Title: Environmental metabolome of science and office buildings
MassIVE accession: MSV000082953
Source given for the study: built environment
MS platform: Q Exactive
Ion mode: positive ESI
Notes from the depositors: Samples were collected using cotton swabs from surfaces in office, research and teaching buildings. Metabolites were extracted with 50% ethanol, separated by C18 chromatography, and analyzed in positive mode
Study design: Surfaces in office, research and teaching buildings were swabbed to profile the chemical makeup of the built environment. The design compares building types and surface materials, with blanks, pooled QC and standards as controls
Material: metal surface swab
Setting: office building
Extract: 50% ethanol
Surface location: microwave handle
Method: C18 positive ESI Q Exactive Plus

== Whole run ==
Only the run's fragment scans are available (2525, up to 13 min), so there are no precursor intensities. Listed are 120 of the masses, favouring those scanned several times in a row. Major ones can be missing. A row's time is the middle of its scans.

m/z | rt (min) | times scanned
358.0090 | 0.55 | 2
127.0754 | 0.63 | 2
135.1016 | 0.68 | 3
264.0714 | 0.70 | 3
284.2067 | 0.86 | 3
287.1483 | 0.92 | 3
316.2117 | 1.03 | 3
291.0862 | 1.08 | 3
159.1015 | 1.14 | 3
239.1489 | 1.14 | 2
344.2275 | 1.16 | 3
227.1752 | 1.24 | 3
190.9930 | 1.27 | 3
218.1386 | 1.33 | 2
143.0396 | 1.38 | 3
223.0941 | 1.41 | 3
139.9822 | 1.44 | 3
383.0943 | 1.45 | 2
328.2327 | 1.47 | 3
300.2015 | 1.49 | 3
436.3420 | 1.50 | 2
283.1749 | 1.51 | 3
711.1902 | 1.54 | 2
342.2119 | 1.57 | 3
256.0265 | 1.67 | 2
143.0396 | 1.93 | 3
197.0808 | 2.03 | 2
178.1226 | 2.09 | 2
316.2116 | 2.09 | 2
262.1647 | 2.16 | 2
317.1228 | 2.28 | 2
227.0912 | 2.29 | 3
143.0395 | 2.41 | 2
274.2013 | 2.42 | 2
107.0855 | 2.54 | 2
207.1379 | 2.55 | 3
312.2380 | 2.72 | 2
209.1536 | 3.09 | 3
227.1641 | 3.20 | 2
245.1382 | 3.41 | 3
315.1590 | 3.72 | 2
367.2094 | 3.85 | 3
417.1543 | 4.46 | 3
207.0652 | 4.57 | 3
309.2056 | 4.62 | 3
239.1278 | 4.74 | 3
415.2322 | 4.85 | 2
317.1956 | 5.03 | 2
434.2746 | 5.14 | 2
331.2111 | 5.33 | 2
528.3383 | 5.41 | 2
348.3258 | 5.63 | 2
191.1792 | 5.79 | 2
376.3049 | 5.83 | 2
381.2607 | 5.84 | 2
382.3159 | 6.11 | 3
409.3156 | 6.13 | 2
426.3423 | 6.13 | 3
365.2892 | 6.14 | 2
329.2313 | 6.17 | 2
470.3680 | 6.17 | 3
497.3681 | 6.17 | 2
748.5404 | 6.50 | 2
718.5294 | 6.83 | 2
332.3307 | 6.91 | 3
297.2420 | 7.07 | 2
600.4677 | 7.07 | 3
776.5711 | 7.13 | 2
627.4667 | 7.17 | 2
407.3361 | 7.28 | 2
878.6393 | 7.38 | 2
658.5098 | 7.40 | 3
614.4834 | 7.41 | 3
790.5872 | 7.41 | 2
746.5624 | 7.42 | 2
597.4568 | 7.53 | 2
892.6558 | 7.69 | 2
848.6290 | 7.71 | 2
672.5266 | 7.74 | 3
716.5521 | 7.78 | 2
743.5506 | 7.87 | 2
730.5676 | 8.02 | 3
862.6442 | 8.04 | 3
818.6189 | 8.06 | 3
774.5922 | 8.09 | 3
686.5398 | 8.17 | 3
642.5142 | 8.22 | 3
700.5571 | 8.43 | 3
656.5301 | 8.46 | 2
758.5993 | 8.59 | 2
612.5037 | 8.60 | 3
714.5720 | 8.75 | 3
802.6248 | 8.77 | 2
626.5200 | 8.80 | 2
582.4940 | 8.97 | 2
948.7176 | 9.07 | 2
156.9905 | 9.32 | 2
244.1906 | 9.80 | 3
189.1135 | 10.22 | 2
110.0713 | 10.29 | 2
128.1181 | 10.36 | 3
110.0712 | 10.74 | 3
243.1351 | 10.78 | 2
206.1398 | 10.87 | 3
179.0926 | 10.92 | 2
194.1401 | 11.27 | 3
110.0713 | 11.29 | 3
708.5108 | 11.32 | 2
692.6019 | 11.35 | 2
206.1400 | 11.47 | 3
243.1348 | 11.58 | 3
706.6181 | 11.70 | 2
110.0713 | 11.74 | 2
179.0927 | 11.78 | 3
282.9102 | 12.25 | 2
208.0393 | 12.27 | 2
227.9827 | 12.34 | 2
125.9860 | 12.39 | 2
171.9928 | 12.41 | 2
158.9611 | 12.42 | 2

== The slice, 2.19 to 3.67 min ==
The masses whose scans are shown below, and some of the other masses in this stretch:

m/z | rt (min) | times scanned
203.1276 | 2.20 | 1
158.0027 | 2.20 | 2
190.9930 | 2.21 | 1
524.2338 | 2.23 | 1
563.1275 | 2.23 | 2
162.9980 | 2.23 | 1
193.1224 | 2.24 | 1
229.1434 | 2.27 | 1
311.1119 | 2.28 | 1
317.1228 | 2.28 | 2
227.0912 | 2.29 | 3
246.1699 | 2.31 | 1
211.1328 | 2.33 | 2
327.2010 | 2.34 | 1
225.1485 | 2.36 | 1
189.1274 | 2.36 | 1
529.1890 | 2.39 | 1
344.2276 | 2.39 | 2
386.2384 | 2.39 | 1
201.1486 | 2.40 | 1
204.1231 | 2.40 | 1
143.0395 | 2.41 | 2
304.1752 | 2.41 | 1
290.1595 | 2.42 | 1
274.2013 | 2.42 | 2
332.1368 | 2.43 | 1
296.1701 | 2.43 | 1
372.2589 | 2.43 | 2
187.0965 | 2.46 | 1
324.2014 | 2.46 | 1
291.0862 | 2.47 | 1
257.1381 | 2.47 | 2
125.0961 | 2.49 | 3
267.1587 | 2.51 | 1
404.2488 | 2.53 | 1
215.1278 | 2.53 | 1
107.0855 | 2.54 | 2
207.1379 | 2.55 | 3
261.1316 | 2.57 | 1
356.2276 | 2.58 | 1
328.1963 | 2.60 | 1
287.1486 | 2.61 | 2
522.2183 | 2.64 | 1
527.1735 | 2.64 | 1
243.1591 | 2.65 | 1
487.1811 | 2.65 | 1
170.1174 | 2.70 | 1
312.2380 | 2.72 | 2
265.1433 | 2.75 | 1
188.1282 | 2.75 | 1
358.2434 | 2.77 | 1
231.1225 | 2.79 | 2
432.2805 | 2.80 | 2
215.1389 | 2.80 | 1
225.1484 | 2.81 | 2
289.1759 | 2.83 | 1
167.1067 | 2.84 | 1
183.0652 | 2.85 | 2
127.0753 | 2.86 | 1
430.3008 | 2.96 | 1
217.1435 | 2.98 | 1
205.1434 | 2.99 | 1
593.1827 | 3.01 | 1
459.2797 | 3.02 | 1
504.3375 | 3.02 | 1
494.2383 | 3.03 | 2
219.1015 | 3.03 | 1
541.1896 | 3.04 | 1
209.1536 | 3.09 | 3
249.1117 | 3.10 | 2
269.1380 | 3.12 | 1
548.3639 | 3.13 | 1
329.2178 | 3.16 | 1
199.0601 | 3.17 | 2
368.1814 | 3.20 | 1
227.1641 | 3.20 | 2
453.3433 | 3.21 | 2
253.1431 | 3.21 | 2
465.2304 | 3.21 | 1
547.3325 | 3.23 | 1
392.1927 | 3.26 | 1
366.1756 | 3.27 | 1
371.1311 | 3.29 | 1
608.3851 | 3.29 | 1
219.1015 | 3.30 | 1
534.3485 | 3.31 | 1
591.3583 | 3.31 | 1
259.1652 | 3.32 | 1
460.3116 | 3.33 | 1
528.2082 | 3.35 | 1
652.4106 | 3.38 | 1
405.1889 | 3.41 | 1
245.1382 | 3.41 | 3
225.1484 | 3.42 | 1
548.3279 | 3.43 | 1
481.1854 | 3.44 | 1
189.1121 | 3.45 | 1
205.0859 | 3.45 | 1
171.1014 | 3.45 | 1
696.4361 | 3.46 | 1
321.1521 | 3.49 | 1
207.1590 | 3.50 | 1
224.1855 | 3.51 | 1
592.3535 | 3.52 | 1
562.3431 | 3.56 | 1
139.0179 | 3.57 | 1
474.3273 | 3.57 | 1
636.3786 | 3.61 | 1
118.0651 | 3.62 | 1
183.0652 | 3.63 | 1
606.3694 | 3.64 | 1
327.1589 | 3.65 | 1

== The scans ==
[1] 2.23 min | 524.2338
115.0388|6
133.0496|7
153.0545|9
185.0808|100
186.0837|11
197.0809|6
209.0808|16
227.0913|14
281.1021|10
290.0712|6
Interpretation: Ion C22H38NO13+, likely [M+NH4]+ of C22H34O13; structure open. Estimated probability 0.98.
Peak formulas, by exact mass: 290.0712 = C7H16NO11+; 281.1021 = C14H17O6+; 227.0913 = C11H15O5+; 209.0808 = C11H13O4+; 197.0809 = C10H13O4+; 185.0808 = C9H13O4+; 153.0545 = C8H9O3+; 133.0496 = C5H9O4+; 115.0388 = C5H7O3+

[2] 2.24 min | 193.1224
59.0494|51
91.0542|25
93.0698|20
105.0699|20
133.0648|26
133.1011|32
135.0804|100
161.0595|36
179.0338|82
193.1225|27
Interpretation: Ion formula C12H17O2+; adduct and structure open. Estimated probability 0.99.
Peak formulas, by exact mass: 193.1225 = precursor; 135.0804 = C9H11O+; 133.1011 = C10H13+; 133.0648 = C9H9O+; 105.0699 = C8H9+; 93.0698 = C7H9+; 91.0542 = C7H7+; 59.0494 = C3H7O+

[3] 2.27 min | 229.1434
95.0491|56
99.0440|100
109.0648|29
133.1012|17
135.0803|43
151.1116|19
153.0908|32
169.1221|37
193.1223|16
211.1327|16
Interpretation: Ion C12H21O4+, likely [M+H]+ of C12H20O4; structure open. Estimated probability 0.97.
Peak formulas, by exact mass: 211.1327 = C12H19O3+; 193.1223 = C12H17O2+; 169.1221 = C10H17O2+; 153.0908 = C9H13O2+; 151.1116 = C10H15O+; 135.0803 = C9H11O+; 133.1012 = C10H13+; 109.0648 = C7H9O+; 99.0440 = C5H7O2+; 95.0491 = C6H7O+

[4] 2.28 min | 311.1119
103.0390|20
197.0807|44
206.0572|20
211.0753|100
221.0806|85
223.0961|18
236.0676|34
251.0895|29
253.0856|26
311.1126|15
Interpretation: Best ion formula, uncertain: C15H19O7+. Estimated probability 0.78.
Peak formulas, by exact mass: 311.1126 = precursor; 236.0676 = C12H12O5+•; 223.0961 = C12H15O4+; 221.0806 = C12H13O4+; 211.0753 = C14H11O2+; 206.0572 = C11H10O4+•; 197.0807 = C10H13O4+; 103.0390 = C4H7O3+

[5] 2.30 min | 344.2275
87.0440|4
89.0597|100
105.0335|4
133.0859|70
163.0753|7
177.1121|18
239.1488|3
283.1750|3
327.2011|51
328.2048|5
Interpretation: C14H30O8, seen as [M+NH4]+; assigned to heptaethylene glycol, OCCOCCOCCOCCOCCOCCOCCO. Estimated probability 0.96. Likely class: Organooxygen compounds.
Peak formulas, by exact mass: 327.2011 = C14H31O8+; 177.1121 = C8H17O4+ (piece *CCOCCOCCOCCO); 163.0753 = C10H11O2+; 133.0859 = C6H13O3+ (piece *CCOCCOCCO); 105.0335 = C7H5O+; 89.0597 = C4H9O2+ (piece *CCOCCO)
Ranked candidates for C14H30O8 [M+NH4]+: heptaethylene glycol, OCCOCCOCCOCCOCCOCCOCCO (96%); something else (4%)

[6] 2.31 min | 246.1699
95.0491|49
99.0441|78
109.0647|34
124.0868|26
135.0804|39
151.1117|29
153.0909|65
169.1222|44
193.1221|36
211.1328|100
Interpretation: Ion C12H24NO4+, likely [M+NH4]+ of C12H20O4; structure open. Estimated probability 0.99.
Peak formulas, by exact mass: 211.1328 = C12H19O3+; 193.1221 = C12H17O2+; 169.1222 = C10H17O2+; 153.0909 = C9H13O2+; 151.1117 = C10H15O+; 135.0804 = C9H11O+; 109.0647 = C7H9O+; 99.0441 = C5H7O2+; 95.0491 = C6H7O+

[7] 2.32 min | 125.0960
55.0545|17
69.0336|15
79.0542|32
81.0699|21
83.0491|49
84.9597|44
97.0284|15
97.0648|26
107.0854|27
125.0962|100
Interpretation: Ion formula C8H13O+; adduct and structure open. Estimated probability 1.00.
Peak formulas, by exact mass: 125.0962 = precursor; 107.0854 = C8H11+; 97.0648 = C6H9O+; 83.0491 = C5H7O+; 81.0699 = C6H9+; 79.0542 = C6H7+; 69.0336 = C4H5O+; 55.0545 = C4H7+

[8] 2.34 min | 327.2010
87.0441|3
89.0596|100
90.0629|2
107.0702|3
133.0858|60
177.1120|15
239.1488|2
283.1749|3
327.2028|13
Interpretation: Elutes with scan 5, and the two masses fit one molecule, C14H30O8, as [M+NH4]+ there and [M+H]+ here. So this ion is probably C14H31O8+.
Peak formulas, by exact mass: 327.2028 = precursor; 177.1120 = C8H17O4+; 133.0858 = C6H13O3+; 89.0596 = C4H9O2+

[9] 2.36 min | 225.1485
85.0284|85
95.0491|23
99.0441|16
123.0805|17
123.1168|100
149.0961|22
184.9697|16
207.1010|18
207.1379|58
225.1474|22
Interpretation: Ion formula C13H21O3+; adduct and structure open. Estimated probability 1.00.
Peak formulas, by exact mass: 225.1474 = precursor; 207.1379 = C13H19O2+; 149.0961 = C10H13O+; 123.1168 = C9H15+; 123.0805 = C8H11O+; 99.0441 = C5H7O2+; 95.0491 = C6H7O+; 85.0284 = C4H5O2+

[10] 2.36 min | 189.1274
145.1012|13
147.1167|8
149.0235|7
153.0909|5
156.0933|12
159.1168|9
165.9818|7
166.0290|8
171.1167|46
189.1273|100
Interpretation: Ion formula C13H17O+; adduct and structure open. Estimated probability 0.99.
Peak formulas, by exact mass: 189.1273 = precursor; 171.1167 = C13H15+; 159.1168 = C12H15+; 156.0933 = C12H12+•; 147.1167 = C11H15+; 145.1012 = C11H13+

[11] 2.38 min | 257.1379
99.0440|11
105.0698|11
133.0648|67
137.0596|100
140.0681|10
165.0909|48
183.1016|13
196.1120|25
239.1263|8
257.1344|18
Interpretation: Ion C13H21O5+, likely [M+H]+ of C13H20O5; structure open. Estimated probability 0.95.
Peak formulas, by exact mass: 183.1016 = C10H15O3+; 165.0909 = C10H13O2+; 137.0596 = C8H9O2+; 133.0648 = C9H9O+; 105.0698 = C8H9+; 99.0440 = C5H7O2+
Ranked candidates for C13H20O5 [M+H]+: 2-[4-(3-Hydroxypropyl)-2-methoxyphenoxy]-1,3-propanediol, COc1cc(CCCO)ccc1OC(CO)CO (17%); something else (83%)

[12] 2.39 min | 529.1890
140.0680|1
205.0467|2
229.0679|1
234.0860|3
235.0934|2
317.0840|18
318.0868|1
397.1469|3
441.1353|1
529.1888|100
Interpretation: Ion C22H34NaO13+, likely [M+Na]+ of C22H34O13; structure open. Estimated probability 0.95.
Peak formulas, by exact mass: 529.1888 = precursor; 397.1469 = C17H26NaO9+; 317.0840 = C11H18NaO9+; 235.0934 = C11H16NaO4+; 234.0860 = C11H15NaO4+•; 229.0679 = C8H14NaO6+; 205.0467 = C9H10NaO4+

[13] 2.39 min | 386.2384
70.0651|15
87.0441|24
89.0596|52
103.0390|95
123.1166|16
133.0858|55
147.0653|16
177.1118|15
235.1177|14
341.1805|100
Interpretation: Ion C16H36NO9+, likely [M+NH4]+ of C16H32O9; structure open. Estimated probability 0.94.
Peak formulas, by exact mass: 341.1805 = C14H29O9+; 177.1118 = C8H17O4+; 147.0653 = C6H11O4+; 133.0858 = C6H13O3+; 123.1166 = C9H15+; 103.0390 = C4H7O3+; 89.0596 = C4H9O2+; 87.0441 = C4H7O2+
Ranked candidates for C16H32O9 [M+NH4]+: CCOC(=O)COCCOCCOCCOCCOCCOCCO (14%); something else (86%)

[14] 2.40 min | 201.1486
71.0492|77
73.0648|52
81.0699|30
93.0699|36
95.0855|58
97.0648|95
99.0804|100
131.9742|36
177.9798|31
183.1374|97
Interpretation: Ion formula C11H21O3+; adduct and structure open. Estimated probability 1.00.
Peak formulas, by exact mass: 183.1374 = C11H19O2+; 99.0804 = C6H11O+; 97.0648 = C6H9O+; 95.0855 = C7H11+; 93.0699 = C7H9+; 81.0699 = C6H9+; 73.0648 = C4H9O+; 71.0492 = C4H7O+

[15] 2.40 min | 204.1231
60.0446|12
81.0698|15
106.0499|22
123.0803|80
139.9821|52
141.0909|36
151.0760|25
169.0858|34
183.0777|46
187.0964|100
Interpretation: Ion formula C9H18NO4+; adduct and structure open. Estimated probability 1.00.
Peak formulas, by exact mass: 187.0964 = C9H15O4+; 169.0858 = C9H13O3+; 151.0760 = C9H11O2+; 141.0909 = C8H13O2+; 123.0803 = C8H11O+; 81.0698 = C6H9+

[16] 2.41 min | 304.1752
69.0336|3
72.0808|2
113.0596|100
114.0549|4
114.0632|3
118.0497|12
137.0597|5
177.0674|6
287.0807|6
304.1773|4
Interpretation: Ion formula C14H26NO6+; adduct and structure open. Estimated probability 0.99.
Peak formulas, by exact mass: 304.1773 = precursor; 137.0597 = C8H9O2+; 113.0596 = C6H9O2+

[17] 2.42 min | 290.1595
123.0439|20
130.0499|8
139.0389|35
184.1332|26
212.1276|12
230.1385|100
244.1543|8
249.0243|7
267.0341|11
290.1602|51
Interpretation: Ion C13H24NO6+, likely [M+H]+ of C13H23NO6; structure open. Estimated probability 0.93. Likely class: Carboxylic acids and derivatives.
Peak formulas, by exact mass: 290.1602 = precursor; 244.1543 = C12H22NO4+; 230.1385 = C11H20NO4+; 212.1276 = C11H18NO3+; 184.1332 = C10H18NO2+; 139.0389 = C7H7O3+; 130.0499 = C5H8NO3+; 123.0439 = C7H7O2+

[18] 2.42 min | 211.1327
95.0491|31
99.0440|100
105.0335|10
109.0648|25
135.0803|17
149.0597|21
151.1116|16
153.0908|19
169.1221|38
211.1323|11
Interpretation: Comes out with scan 6, and together they fit one molecule, C12H20O4, as [M+NH4]+ there and [M+H-H2O]+ here. The ion is then C12H19O3+.
Peak formulas, by exact mass: 211.1323 = precursor; 169.1221 = C10H17O2+; 153.0908 = C9H13O2+; 151.1116 = C10H15O+; 149.0597 = C9H9O2+; 135.0803 = C9H11O+; 109.0648 = C7H9O+; 105.0335 = C7H5O+; 99.0440 = C5H7O2+; 95.0491 = C6H7O+

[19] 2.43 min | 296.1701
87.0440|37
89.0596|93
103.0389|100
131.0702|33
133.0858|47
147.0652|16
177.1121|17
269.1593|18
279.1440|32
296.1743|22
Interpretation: Ion C12H26NO7+, likely [M+NH4]+ of C12H22O7; structure open. Estimated probability 0.95.
Peak formulas, by exact mass: 279.1440 = C12H23O7+; 269.1593 = C11H25O7+; 177.1121 = C8H17O4+; 147.0652 = C6H11O4+; 133.0858 = C6H13O3+; 131.0702 = C6H11O3+; 103.0389 = C4H7O3+; 89.0596 = C4H9O2+; 87.0440 = C4H7O2+
Ranked candidates for C12H22O7 [M+NH4]+: 1,4,7,10,13,16-hexaoxacyclooctadecan-2-one, O=C1COCCOCCOCCOCCOCCO1 (49%); something else (51%)

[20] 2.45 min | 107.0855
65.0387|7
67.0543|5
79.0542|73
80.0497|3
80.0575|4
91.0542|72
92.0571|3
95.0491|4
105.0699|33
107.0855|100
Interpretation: Ion formula C8H11+; adduct and structure open. May be an in-source fragment. Estimated probability 1.00.
Peak formulas, by exact mass: 107.0855 = precursor; 91.0542 = C7H7+; 79.0542 = C6H7+; 67.0543 = C5H7+; 65.0387 = C5H5+

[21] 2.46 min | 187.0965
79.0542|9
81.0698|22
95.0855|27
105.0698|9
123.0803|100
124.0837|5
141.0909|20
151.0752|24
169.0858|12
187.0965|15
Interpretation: Ion formula C9H15O4+; adduct and structure open. Estimated probability 1.00.
Peak formulas, by exact mass: 187.0965 = precursor; 169.0858 = C9H13O3+; 151.0752 = C9H11O2+; 141.0909 = C8H13O2+; 123.0803 = C8H11O+; 105.0698 = C8H9+; 95.0855 = C7H11+; 81.0698 = C6H9+; 79.0542 = C6H7+

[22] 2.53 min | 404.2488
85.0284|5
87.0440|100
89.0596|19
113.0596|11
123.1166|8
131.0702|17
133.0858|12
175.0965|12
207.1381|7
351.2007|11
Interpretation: Ion formula C16H38NO10+; adduct and structure open. Another ion of the same compound would help confirm this. Estimated probability 0.94.
Peak formulas, by exact mass: 351.2007 = C16H31O8+; 207.1381 = C13H19O2+; 175.0965 = C8H15O4+; 133.0858 = C6H13O3+; 131.0702 = C6H11O3+; 123.1166 = C9H15+; 113.0596 = C6H9O2+; 89.0596 = C4H9O2+; 87.0440 = C4H7O2+; 85.0284 = C4H5O2+

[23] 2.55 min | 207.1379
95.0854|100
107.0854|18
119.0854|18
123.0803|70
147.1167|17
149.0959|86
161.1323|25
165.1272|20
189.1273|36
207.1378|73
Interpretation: Ion formula C13H19O2+; adduct and structure open. Estimated probability 1.00.
Peak formulas, by exact mass: 207.1378 = precursor; 189.1273 = C13H17O+; 165.1272 = C11H17O+; 161.1323 = C12H17+; 149.0959 = C10H13O+; 147.1167 = C11H15+; 123.0803 = C8H11O+; 119.0854 = C9H11+; 107.0854 = C8H11+; 95.0854 = C7H11+

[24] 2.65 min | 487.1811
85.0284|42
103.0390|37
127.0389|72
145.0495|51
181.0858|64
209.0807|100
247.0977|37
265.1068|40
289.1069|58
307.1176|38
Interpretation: Ion formula C22H31O12+; adduct and structure open. Estimated probability 0.98.
Peak formulas, by exact mass: 307.1176 = C16H19O6+; 289.1069 = C16H17O5+; 265.1068 = C14H17O5+; 209.0807 = C11H13O4+; 181.0858 = C10H13O3+; 145.0495 = C6H9O4+; 127.0389 = C6H7O3+; 103.0390 = C4H7O3+; 85.0284 = C4H5O2+

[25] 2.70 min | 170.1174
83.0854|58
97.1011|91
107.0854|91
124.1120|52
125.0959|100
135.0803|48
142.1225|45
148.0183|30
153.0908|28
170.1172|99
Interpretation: Ion formula C9H16NO2+; adduct and structure open. Estimated probability 0.99.
Peak formulas, by exact mass: 170.1172 = precursor; 153.0908 = C9H13O2+; 142.1225 = C8H16NO+; 135.0803 = C9H11O+; 125.0959 = C8H13O+; 124.1120 = C8H14N+; 107.0854 = C8H11+; 97.1011 = C7H13+; 83.0854 = C6H11+

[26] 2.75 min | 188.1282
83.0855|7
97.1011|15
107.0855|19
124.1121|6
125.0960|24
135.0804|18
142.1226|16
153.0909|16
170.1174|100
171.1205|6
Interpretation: [M+H]+ of C9H17NO3; best candidate, uncertain: 9-amino-9-oxononanoic acid, NC(=O)CCCCCCCC(=O)O. Estimated probability 0.52. Likely class: Fatty Acyls.
Peak formulas, by exact mass: 170.1174 = C9H16NO2+; 153.0909 = C9H13O2+; 142.1226 = C8H16NO+; 135.0804 = C9H11O+; 125.0960 = C8H13O+; 124.1121 = C8H14N+; 107.0855 = C8H11+; 97.1011 = C7H13+; 83.0855 = C6H11+
Ranked candidates for C9H17NO3 [M+H]+: 9-amino-9-oxononanoic acid, NC(=O)CCCCCCCC(=O)O (52%); 8-amino-7-oxononanoic acid, CC(N)C(=O)CCCCCC(=O)O (7%); 8-amino-2-methyl-8-oxooctanoic acid, CC(CCCCCC(N)=O)C(=O)O (5%); something else (36%)

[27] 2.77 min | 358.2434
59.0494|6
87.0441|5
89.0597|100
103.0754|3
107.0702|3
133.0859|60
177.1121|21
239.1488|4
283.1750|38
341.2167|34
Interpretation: Ion C15H36NO8+, likely [M+NH4]+ of C15H32O8; structure open. Estimated probability 0.98. Likely class: Organooxygen compounds.
Peak formulas, by exact mass: 341.2167 = C15H33O8+; 283.1750 = C12H27O7+; 239.1488 = C10H23O6+; 177.1121 = C8H17O4+; 133.0859 = C6H13O3+; 89.0597 = C4H9O2+; 87.0441 = C4H7O2+; 59.0494 = C3H7O+

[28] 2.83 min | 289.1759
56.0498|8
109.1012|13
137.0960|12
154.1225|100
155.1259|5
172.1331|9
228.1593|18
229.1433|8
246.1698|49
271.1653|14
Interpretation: Ion C13H25N2O5+, likely [M+H]+ of C13H24N2O5; structure open. Estimated probability 0.90.
Peak formulas, by exact mass: 271.1653 = C13H23N2O4+; 246.1698 = C12H24NO4+; 229.1433 = C12H21O4+; 228.1593 = C12H22NO3+; 172.1331 = C9H18NO2+; 154.1225 = C9H16NO+; 137.0960 = C9H13O+; 109.1012 = C8H13+; 56.0498 = C3H6N+

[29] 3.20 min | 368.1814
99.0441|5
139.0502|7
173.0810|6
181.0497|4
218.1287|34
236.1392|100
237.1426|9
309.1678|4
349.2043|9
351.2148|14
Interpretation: Ion C17H26N3O6+, likely [M+H]+ of C17H25N3O6; structure open. Estimated probability 0.89. Likely class: Pyrimidine nucleosides.
Peak formulas, by exact mass: 236.1392 = C12H18N3O2+; 218.1287 = C12H16N3O+; 181.0497 = C9H9O4+; 173.0810 = C8H13O4+; 139.0502 = C6H7N2O2+; 99.0441 = C5H7O2+
Ranked candidates for C17H25N3O6 [M+H]+: CCCCCC(O)c1cnc2ccn(C3OC(CO)C(O)C3O)c(=O)n12 (in silico) (15%); something else (85%)

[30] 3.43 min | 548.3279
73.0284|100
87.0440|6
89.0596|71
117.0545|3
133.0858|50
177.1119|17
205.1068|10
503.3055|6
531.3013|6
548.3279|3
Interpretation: Ion C23H50NO13+, likely [M+NH4]+ of C23H46O13; structure open. Estimated probability 0.88. Likely class: Carboxylic acids and derivatives.
Peak formulas, by exact mass: 548.3279 = precursor; 531.3013 = C23H47O13+; 503.3055 = C22H47O12+; 205.1068 = C9H17O5+; 177.1119 = C8H17O4+; 133.0858 = C6H13O3+; 89.0596 = C4H9O2+; 87.0440 = C4H7O2+; 73.0284 = C3H5O2+
Ranked candidates for C23H46O13 [M+NH4]+: O=COCCOCCOCCOCCOCCOCCOCCOCCOCCOCCOCCO (in silico) (20%); something else (80%)

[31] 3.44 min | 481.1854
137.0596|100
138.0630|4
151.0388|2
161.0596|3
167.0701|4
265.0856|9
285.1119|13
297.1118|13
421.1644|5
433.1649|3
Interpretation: Ion formula C27H29O8+; adduct and structure open. Estimated probability 0.95.
Peak formulas, by exact mass: 421.1644 = C25H25O6+; 297.1118 = C18H17O4+; 285.1119 = C17H17O4+; 265.0856 = C17H13O3+; 137.0596 = C8H9O2+

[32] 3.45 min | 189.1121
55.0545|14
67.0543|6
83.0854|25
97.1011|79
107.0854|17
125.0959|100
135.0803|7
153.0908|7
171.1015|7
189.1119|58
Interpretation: Ion formula C9H17O4+; adduct and structure open. Estimated probability 1.00. Likely class: Fatty Acyls. May be an in-source fragment.
Peak formulas, by exact mass: 189.1119 = precursor; 171.1015 = C9H15O3+; 153.0908 = C9H13O2+; 135.0803 = C9H11O+; 125.0959 = C8H13O+; 107.0854 = C8H11+; 97.1011 = C7H13+; 83.0854 = C6H11+; 67.0543 = C5H7+; 55.0545 = C4H7+

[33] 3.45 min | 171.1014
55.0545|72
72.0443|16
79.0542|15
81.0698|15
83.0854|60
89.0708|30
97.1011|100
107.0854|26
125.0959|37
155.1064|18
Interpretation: Ion formula C9H15O3+; adduct and structure open. Estimated probability 1.00. Likely class: Lactones.
Peak formulas, by exact mass: 125.0959 = C8H13O+; 107.0854 = C8H11+; 97.1011 = C7H13+; 83.0854 = C6H11+; 81.0698 = C6H9+; 79.0542 = C6H7+; 55.0545 = C4H7+

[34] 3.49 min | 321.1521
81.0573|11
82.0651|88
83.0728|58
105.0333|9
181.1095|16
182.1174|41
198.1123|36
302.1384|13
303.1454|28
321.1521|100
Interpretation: By mass alone: 82.0651 C5H8N+. Formula: undetermined. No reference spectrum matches.

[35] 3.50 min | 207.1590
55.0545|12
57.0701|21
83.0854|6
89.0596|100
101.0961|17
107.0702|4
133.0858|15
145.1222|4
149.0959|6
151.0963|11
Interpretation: Ion formula C10H23O4+; adduct and structure open. Estimated probability 1.00. Likely class: Organooxygen compounds.
Peak formulas, by exact mass: 151.0963 = C6H15O4+; 145.1222 = C8H17O2+; 133.0858 = C6H13O3+; 107.0702 = C4H11O3+; 101.0961 = C6H13O+; 89.0596 = C4H9O2+; 83.0854 = C6H11+; 57.0701 = C4H9+; 55.0545 = C4H7+

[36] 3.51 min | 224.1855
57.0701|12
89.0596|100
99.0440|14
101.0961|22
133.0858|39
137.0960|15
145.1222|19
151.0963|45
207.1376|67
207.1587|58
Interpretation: [M+NH4]+ of C10H22O4, probably Triethylene glycol monobutyl ether, CCCCOCCOCCOCCO. Estimated probability 0.88. Likely class: Organooxygen compounds.
Peak formulas, by exact mass: 207.1587 = C10H23O4+; 151.0963 = C6H15O4+ (piece *OCCOCCOCCO); 145.1222 = C8H17O2+ (piece *CCOCCOCCCC); 101.0961 = C6H13O+ (piece *CCOCCCC); 99.0440 = C5H7O2+; 89.0596 = C4H9O2+ (piece *CCOCCO); 57.0701 = C4H9+ (piece *CCCC)
Ranked candidates for C10H22O4 [M+NH4]+: Triethylene glycol monobutyl ether, CCCCOCCOCCOCCO (88%); something else (12%)

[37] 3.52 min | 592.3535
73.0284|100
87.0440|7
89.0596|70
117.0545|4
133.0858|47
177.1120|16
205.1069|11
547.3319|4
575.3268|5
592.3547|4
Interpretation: Ion C25H54NO14+, likely [M+NH4]+ of C25H50O14; structure open. Estimated probability 0.98. Likely class: Carboxylic acids and derivatives.
Peak formulas, by exact mass: 592.3547 = precursor; 575.3268 = C25H51O14+; 205.1069 = C9H17O5+; 177.1120 = C8H17O4+; 133.0858 = C6H13O3+; 89.0596 = C4H9O2+; 87.0440 = C4H7O2+; 73.0284 = C3H5O2+
Ranked candidates for C25H50O14 [M+NH4]+: O=COCCOCCOCCOCCOCCOCCOCCOCCOCCOCCOCCOCCO (in silico) (19%); COC(=O)COCCOCCOCCOCCOCCOCCOCCOCCOCCOCCOCCO (5%); O=C(O)CCOCCOCCOCCOCCOCCOCCOCCOCCOCCOCCOCCO (4%); something else (72%)

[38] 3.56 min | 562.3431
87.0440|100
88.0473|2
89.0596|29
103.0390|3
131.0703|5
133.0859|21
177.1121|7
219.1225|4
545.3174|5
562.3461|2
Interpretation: Ion C24H52NO13+, likely [M+NH4]+ of C24H48O13; structure open. Estimated probability 1.00. Likely class: Organooxygen compounds.
Peak formulas, by exact mass: 562.3461 = precursor; 545.3174 = C24H49O13+; 219.1225 = C10H19O5+; 177.1121 = C8H17O4+; 133.0859 = C6H13O3+; 131.0703 = C6H11O3+; 89.0596 = C4H9O2+; 87.0440 = C4H7O2+
Ranked candidates for C24H48O13 [M+NH4]+: CC(=O)OCCOCCOCCOCCOCCOCCOCCOCCOCCOCCOCCO (in silico) (22%); something else (78%)

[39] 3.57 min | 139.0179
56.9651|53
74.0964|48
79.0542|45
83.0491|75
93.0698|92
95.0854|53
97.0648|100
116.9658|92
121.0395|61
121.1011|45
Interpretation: Formula: undetermined. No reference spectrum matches.

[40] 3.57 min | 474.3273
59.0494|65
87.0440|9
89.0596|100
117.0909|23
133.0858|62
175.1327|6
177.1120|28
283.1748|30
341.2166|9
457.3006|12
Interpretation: Ion C21H48NO10+, likely [M+NH4]+ of C21H44O10; structure open. Estimated probability 0.91. Likely class: Organooxygen compounds.
Peak formulas, by exact mass: 457.3006 = C21H45O10+; 341.2166 = C15H33O8+; 283.1748 = C12H27O7+; 177.1120 = C8H17O4+; 175.1327 = C9H19O3+; 133.0858 = C6H13O3+; 117.0909 = C6H13O2+; 89.0596 = C4H9O2+; 87.0440 = C4H7O2+; 59.0494 = C3H7O+
Ranked candidates for C21H44O10 [M+NH4]+: CC(CO)OCC(C)OCC(C)OCCOCCOCCOCCOCCOCCO (in silico) (12%); CC(O)COC(C)COC(C)COCCOCCOCCOCCOCCOCCO (in silico) (4%); something else (84%)

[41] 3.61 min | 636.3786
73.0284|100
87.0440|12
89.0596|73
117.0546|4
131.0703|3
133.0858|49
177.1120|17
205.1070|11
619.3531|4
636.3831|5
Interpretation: Ion C27H58NO15+, likely [M+NH4]+ of C27H54O15; structure open. Estimated probability 0.98. Likely class: Carboxylic acids and derivatives.
Peak formulas, by exact mass: 636.3831 = precursor; 619.3531 = C27H55O15+; 205.1070 = C9H17O5+; 177.1120 = C8H17O4+; 133.0858 = C6H13O3+; 117.0546 = C5H9O3+; 89.0596 = C4H9O2+; 87.0440 = C4H7O2+; 73.0284 = C3H5O2+
Ranked candidates for C27H54O15 [M+NH4]+: O=C(O)CCOCCOCCOCCOCCOCCOCCOCCOCCOCCOCCOCCOCCO (16%); O=COCCOCCOCCOCCOCCOCCOCCOCCOCCOCCOCCOCCOCCO (in silico) (11%); COC(=O)COCCOCCOCCOCCOCCOCCOCCOCCOCCOCCOCCOCCO (7%); something else (66%)

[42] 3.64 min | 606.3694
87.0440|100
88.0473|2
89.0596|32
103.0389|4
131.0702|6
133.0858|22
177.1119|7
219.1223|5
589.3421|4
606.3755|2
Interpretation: Ion C26H56NO14+, likely [M+NH4]+ of C26H52O14; structure open. Estimated probability 1.00. Likely class: Carboxylic acids and derivatives.
Peak formulas, by exact mass: 606.3755 = precursor; 219.1223 = C10H19O5+; 177.1119 = C8H17O4+; 133.0858 = C6H13O3+; 131.0702 = C6H11O3+; 89.0596 = C4H9O2+; 87.0440 = C4H7O2+
Ranked candidates for C26H52O14 [M+NH4]+: CC(=O)OCCOCCOCCOCCOCCOCCOCCOCCOCCOCCOCCOCCO (in silico) (23%); something else (77%)

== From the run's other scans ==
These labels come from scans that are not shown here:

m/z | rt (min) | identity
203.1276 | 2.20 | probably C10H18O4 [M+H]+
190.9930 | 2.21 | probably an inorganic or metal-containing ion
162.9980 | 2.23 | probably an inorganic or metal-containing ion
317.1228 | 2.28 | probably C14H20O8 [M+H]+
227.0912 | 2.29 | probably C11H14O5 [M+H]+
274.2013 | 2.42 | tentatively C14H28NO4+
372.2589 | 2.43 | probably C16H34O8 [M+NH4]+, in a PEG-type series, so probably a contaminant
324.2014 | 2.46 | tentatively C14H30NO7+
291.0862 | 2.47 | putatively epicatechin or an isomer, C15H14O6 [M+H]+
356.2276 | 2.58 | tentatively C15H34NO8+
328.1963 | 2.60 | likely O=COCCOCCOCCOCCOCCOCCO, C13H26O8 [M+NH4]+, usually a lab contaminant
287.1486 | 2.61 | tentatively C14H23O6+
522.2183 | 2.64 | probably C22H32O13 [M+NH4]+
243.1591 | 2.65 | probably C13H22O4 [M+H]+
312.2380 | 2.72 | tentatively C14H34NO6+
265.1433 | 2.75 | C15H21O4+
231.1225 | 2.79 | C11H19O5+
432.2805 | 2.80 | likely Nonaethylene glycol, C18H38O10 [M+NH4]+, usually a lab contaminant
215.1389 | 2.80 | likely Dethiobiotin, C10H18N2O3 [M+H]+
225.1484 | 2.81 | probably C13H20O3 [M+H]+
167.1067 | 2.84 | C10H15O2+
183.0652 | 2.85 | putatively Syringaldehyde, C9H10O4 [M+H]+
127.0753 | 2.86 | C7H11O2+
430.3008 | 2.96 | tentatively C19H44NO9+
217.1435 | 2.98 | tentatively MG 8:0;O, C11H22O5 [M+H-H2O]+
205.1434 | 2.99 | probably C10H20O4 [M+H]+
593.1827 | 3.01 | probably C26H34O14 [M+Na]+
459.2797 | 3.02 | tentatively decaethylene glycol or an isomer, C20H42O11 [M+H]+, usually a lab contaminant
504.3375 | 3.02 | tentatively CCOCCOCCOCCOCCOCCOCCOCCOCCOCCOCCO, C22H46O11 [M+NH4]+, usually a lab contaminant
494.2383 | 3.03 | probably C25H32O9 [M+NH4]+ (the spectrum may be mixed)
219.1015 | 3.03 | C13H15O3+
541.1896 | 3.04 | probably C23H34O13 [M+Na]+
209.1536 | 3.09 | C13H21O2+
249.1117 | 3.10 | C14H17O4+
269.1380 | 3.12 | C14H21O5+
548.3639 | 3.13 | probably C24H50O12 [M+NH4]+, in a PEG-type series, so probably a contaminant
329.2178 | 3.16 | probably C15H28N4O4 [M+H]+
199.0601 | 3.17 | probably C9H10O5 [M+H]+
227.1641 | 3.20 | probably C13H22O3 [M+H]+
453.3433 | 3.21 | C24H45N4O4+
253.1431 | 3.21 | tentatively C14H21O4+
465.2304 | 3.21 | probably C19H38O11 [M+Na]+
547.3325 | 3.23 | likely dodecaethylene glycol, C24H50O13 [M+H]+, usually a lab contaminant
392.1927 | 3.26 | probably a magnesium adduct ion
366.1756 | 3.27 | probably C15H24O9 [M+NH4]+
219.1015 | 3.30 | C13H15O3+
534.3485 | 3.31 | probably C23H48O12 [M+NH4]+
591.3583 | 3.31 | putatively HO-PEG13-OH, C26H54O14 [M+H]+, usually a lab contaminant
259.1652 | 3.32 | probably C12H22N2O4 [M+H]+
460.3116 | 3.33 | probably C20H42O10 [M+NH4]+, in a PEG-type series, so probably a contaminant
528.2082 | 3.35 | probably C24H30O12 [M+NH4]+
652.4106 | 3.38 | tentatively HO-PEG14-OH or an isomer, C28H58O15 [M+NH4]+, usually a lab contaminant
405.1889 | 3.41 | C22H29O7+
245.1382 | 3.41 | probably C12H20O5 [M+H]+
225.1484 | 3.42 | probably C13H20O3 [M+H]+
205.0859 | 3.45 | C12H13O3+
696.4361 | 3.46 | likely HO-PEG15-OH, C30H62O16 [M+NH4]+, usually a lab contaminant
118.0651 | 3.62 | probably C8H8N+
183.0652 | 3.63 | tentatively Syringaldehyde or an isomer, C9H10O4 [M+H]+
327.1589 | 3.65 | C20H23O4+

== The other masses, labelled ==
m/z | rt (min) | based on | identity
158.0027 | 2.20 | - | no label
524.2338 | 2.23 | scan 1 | probably C22H34O13 [M+NH4]+
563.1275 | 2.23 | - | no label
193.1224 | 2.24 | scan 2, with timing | probably [M+H-2H2O]+ of the molecule that gives 246.1699 (C12H20O4)
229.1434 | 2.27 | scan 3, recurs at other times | probably C12H20O4 [M+H]+ (perhaps background, or a peak's tail)
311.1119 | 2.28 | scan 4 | tentatively C15H19O7+
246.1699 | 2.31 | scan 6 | probably C12H20O4 [M+NH4]+
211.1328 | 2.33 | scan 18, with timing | probably [M+H-H2O]+ of the molecule that gives 246.1699 (C12H20O4)
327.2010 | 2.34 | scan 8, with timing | probably [M+H]+ of the molecule that gives 344.2276 (heptaethylene glycol), usually a lab contaminant
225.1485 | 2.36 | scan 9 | C13H21O3+
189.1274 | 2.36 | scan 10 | C13H17O+
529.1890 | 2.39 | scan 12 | probably C22H34O13 [M+Na]+
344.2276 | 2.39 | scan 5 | heptaethylene glycol, C14H30O8 [M+NH4]+, usually a lab contaminant
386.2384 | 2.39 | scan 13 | probably C16H32O9 [M+NH4]+
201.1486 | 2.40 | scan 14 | C11H21O3+
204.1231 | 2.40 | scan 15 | C9H18NO4+
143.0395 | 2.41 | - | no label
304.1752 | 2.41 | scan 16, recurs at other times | C14H26NO6+ (perhaps background, or a peak's tail)
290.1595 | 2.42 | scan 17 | probably C13H23NO6 [M+H]+
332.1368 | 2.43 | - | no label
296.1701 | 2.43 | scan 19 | probably C12H22O7 [M+NH4]+
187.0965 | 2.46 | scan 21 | C9H15O4+
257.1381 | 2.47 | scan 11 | probably C13H20O5 [M+H]+
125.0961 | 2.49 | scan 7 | C8H13O+
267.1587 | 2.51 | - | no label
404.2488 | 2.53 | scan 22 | probably C16H38NO10+
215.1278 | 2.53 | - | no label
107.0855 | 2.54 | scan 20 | C8H11+
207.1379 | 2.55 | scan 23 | C13H19O2+
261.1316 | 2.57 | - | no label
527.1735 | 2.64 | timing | probably [M+Na]+ of the molecule that gives 522.2183 (C22H32O13)
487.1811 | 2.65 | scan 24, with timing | probably [M+H-H2O]+ of the molecule that gives 522.2183 (C22H32O13)
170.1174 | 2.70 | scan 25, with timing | probably [M+H-H2O]+ of the molecule that gives 188.1282 (tentatively 9-amino-9-oxononanoic acid)
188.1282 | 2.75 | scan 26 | tentatively 9-amino-9-oxononanoic acid, C9H17NO3 [M+H]+
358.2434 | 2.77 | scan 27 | probably C15H32O8 [M+NH4]+
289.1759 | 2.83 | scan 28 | probably C13H24N2O5 [M+H]+
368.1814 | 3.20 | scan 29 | probably C17H25N3O6 [M+H]+
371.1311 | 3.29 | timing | probably [M+Na]+ of the molecule that gives 366.1756 (C15H24O9)
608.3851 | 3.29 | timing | probably [M+NH4]+ of the molecule that gives 591.3583 (putatively HO-PEG13-OH), usually a lab contaminant
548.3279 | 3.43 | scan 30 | probably C23H46O13 [M+NH4]+, in a PEG-type series, so probably a contaminant
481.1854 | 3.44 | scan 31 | C27H29O8+
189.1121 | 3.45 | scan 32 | C9H17O4+
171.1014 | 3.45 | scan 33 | C9H15O3+
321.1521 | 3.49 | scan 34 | no label
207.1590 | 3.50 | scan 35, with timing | probably [M+H]+ of the molecule that gives 224.1855 (likely Triethylene glycol monobutyl ether), usually a lab contaminant
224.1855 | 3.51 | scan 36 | likely Triethylene glycol monobutyl ether, C10H22O4 [M+NH4]+, usually a lab contaminant
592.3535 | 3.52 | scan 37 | probably C25H50O14 [M+NH4]+, in a PEG-type series, so probably a contaminant
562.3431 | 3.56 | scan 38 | probably C24H48O13 [M+NH4]+
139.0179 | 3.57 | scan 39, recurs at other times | no label (perhaps background, or a peak's tail)
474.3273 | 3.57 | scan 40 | probably C21H44O10 [M+NH4]+
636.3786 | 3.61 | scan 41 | probably C27H54O15 [M+NH4]+, in a PEG-type series, so probably a contaminant
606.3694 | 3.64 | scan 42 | probably C26H52O14 [M+NH4]+

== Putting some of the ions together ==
- At 2.31 min, 3 masses probably come from one molecule, C12H20O4: 246.1699 [M+NH4]+, 211.1328 [M+H-H2O]+ and 193.1224 [M+H-2H2O]+.
- At 2.39 min, 2 masses probably come from one molecule, heptaethylene glycol (C14H30O8), usually a lab contaminant: 344.2276 [M+NH4]+ and 327.2010 [M+H]+.
- At 2.64 min, 3 masses probably come from one molecule, C22H32O13: 522.2183 [M+NH4]+, 527.1735 [M+Na]+ and 487.1811 [M+H-H2O]+.
- At 2.75 min, 2 masses probably come from one molecule, tentatively 9-amino-9-oxononanoic acid (C9H17NO3): 188.1282 [M+H]+ and 170.1174 [M+H-H2O]+.
- At 3.27 min, 2 masses probably come from one molecule, C15H24O9: 366.1756 [M+NH4]+ and 371.1311 [M+Na]+.
- At 3.31 min, 2 masses probably come from one molecule, putatively HO-PEG13-OH (C26H54O14), usually a lab contaminant: 591.3583 [M+H]+ and 608.3851 [M+NH4]+.
- At 3.51 min, 2 masses probably come from one molecule, likely Triethylene glycol monobutyl ether (C10H22O4), usually a lab contaminant: 224.1855 [M+NH4]+ and 207.1590 [M+H]+.